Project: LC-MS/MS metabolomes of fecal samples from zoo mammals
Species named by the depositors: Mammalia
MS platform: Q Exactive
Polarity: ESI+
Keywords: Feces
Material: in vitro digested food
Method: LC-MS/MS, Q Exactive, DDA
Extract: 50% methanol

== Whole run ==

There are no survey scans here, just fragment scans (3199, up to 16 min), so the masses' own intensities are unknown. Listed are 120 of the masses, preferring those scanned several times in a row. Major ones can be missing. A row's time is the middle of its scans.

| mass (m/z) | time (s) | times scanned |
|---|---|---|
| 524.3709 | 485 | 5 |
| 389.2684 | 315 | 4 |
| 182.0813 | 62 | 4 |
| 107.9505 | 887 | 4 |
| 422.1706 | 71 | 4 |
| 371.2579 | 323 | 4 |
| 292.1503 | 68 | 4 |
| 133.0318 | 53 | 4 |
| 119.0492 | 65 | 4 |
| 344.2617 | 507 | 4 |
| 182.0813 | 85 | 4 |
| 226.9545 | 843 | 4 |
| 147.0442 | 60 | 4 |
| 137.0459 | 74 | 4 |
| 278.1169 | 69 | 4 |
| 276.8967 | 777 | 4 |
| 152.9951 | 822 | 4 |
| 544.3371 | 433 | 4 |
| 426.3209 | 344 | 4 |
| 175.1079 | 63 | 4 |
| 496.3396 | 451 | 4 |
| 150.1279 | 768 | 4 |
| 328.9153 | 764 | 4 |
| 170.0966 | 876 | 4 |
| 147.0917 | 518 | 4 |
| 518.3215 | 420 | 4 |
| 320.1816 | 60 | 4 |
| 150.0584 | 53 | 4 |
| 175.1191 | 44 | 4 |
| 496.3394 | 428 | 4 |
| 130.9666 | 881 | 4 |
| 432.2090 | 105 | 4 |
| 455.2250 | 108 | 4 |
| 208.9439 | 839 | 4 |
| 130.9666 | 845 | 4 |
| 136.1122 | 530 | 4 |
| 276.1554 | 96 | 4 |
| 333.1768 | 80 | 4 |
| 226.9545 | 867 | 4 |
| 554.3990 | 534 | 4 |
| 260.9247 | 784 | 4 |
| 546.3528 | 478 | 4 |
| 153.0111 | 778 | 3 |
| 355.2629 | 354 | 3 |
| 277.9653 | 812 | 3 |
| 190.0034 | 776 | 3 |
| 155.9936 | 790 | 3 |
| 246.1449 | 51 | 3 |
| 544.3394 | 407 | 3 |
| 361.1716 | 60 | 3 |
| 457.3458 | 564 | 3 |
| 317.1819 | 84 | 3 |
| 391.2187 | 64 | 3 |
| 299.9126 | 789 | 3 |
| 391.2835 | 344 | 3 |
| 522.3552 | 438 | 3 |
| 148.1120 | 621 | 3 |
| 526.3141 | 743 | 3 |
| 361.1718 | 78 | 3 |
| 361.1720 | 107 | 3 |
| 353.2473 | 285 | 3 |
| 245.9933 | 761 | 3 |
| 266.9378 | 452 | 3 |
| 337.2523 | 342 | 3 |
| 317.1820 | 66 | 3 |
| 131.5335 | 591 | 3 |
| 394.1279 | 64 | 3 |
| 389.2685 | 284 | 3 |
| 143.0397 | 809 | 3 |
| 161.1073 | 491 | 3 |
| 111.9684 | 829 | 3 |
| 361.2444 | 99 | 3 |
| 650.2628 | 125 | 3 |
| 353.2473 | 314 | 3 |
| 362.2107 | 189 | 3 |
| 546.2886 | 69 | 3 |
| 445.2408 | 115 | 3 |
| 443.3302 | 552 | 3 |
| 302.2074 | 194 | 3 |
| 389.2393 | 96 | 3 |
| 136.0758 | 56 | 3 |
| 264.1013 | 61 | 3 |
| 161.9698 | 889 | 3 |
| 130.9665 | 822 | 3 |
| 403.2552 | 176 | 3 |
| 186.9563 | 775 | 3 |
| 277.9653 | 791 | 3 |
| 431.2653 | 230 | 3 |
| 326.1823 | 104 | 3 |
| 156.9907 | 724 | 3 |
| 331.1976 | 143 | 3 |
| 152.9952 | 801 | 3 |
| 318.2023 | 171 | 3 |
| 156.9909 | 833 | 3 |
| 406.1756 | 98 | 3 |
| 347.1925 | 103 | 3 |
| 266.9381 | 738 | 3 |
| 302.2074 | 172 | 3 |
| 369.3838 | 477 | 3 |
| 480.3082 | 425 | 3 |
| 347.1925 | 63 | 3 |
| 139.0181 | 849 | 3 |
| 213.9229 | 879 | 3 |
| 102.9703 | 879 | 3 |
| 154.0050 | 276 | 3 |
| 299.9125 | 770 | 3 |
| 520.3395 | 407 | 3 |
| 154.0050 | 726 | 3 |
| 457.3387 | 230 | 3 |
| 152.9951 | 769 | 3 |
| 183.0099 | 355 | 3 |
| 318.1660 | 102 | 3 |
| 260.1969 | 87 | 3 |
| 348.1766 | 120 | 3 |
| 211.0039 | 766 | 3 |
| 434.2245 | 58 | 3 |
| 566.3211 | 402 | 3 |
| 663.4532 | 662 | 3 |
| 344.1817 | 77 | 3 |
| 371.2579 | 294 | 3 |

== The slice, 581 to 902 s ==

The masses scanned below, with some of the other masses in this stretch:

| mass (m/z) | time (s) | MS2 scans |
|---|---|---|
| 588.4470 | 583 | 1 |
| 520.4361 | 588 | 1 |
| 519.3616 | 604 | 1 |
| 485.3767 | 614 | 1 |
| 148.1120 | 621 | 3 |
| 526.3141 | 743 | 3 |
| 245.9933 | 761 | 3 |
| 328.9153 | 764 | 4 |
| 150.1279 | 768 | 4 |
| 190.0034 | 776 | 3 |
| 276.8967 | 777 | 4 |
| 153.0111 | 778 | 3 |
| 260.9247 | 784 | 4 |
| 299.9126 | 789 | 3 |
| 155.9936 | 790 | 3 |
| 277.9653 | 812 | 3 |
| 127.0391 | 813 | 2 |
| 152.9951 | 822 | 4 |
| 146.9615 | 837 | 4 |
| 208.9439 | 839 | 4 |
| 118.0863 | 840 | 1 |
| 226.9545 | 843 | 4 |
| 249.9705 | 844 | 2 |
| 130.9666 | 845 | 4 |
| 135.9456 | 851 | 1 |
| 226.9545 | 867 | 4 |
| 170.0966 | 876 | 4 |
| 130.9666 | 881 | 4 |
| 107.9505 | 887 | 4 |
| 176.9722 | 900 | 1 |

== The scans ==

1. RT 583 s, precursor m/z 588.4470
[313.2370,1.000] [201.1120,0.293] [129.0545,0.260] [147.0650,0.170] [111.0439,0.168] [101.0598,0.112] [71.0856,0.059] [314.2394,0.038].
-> C32H62NO8+; most likely C32H58O8 as [M+NH4]+. No structure assigned.
Peak assignments:
71.0856: C5H11+
101.0598: C5H9O2+
111.0439: C6H7O2+
129.0545: C6H9O3+
147.0650: C6H11O4+
201.1120: C10H17O4+
313.2370: C18H33O4+

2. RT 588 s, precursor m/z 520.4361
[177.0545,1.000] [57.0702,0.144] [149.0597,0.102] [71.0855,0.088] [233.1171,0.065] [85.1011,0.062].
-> C32H58NO4+; most likely C32H54O4 as [M+NH4]+. No structure assigned.
Peak assignments:
57.0702: C4H9+
71.0855: C5H11+
85.1011: C6H13+
149.0597: C9H9O2+
177.0545: C10H9O3+
233.1171: C14H17O3+

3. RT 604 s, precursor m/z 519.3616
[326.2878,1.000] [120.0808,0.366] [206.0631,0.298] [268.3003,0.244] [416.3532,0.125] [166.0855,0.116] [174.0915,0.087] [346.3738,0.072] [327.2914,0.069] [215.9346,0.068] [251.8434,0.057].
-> C30H51N2O3S+; most likely C30H50N2O3S as [M+H]+. No structure assigned. Class: Carboxylic acids and derivatives.
Ranked candidates for C30H50N2O3S [M+H]+:
21% CCCCCCCCC=CCCCCCCCCNC(CS)C(=O)NC(Cc1ccccc1)C(=O)O (in silico)
79% not listed
Peak assignments:
120.0808: C8H10N+
166.0855: C9H12NO2+
174.0915: C11H12NO+
206.0631: C11H12NOS+
268.3003: C18H38N+
326.2878: C20H40NS+
416.3532: C27H46NO2+

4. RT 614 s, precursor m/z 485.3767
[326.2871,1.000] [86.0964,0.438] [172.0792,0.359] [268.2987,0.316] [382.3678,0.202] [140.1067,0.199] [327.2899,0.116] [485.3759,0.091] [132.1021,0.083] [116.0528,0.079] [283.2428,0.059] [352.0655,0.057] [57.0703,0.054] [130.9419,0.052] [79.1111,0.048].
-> C27H53N2O3S+; most likely C27H52N2O3S as [M+H]+. No structure assigned. Class: Carboxylic acids and derivatives.
Peak assignments:
57.0703: C4H9+
86.0964: C5H12N+
116.0528: C5H10NS+
132.1021: C6H14NO2+
140.1067: C8H14NO+
172.0792: C8H14NOS+
326.2871: C20H40NS+
382.3678: C24H48NO2+
485.3759: precursor

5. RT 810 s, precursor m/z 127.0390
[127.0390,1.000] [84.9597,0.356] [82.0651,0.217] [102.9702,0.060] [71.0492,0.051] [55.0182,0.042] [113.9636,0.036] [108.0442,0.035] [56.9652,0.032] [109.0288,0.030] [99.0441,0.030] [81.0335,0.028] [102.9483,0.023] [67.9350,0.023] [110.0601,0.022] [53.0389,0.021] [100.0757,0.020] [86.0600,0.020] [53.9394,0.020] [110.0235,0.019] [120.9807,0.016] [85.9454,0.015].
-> Ion formula probably C6H7O3+.

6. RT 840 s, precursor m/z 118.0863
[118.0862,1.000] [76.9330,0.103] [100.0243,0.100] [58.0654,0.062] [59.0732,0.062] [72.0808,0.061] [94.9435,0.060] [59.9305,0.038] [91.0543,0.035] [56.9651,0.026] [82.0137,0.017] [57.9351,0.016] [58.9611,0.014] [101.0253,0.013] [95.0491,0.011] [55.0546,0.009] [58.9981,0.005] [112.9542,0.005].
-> Composition C5H12NO2+; not identified further.

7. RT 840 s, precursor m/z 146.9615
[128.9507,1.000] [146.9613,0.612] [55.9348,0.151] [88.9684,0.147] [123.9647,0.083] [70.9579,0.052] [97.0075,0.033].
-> Reads as inorganic or metal-containing ion.

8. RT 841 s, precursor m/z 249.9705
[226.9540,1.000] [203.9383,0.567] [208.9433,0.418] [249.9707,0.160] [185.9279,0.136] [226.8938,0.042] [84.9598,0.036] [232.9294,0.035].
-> Reads as inorganic or metal-containing ion.

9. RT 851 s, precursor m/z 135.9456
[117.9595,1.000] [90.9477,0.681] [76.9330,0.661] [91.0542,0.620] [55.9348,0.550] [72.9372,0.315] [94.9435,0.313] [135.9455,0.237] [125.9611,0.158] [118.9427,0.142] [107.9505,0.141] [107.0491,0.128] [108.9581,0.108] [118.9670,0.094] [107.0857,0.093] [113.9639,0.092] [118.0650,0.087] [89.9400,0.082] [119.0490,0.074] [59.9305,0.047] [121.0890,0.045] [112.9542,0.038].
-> Reads as inorganic or metal-containing ion.

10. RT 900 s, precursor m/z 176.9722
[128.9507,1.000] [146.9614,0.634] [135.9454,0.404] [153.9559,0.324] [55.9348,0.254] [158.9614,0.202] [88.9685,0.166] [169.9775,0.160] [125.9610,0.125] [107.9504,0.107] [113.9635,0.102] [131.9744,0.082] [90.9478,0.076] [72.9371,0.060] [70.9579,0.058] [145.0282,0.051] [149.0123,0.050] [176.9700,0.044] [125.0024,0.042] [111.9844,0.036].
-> Reads as inorganic or metal-containing ion.

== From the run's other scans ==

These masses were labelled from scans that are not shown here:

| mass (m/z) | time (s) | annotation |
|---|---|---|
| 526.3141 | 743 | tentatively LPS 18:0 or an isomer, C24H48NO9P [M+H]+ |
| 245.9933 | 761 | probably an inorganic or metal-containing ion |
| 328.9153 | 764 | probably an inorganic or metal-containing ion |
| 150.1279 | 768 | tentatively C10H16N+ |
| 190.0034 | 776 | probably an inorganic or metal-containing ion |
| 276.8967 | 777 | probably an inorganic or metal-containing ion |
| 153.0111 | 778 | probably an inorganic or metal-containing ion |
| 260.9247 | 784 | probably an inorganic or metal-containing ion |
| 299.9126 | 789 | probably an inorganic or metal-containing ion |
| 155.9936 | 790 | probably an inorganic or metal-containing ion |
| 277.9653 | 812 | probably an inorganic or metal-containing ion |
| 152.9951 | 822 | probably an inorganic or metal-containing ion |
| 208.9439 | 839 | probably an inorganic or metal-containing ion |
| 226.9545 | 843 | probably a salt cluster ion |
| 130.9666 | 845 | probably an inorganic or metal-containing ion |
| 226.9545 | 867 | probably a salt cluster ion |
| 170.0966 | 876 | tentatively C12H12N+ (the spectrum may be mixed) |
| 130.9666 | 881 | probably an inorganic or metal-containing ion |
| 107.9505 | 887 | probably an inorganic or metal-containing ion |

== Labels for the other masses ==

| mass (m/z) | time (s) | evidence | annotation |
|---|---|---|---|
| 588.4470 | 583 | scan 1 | probably C32H58O8 [M+NH4]+ |
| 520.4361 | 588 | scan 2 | probably C32H54O4 [M+NH4]+ |
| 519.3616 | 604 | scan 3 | probably C30H50N2O3S [M+H]+ |
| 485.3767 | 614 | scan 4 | probably C27H52N2O3S [M+H]+ |
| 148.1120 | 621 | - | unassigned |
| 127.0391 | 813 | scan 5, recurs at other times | tentatively C6H7O3+ (perhaps background, or a peak's tail) |
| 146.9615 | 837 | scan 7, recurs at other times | probably an inorganic or metal-containing ion (perhaps background, or a peak's tail) |
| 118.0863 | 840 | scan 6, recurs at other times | probably C5H12NO2+ (perhaps background, or a peak's tail) |
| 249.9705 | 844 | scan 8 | probably an inorganic or metal-containing ion |
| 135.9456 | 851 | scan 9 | probably an inorganic or metal-containing ion |
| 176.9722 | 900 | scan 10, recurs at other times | probably an inorganic or metal-containing ion (perhaps background, or a peak's tail) |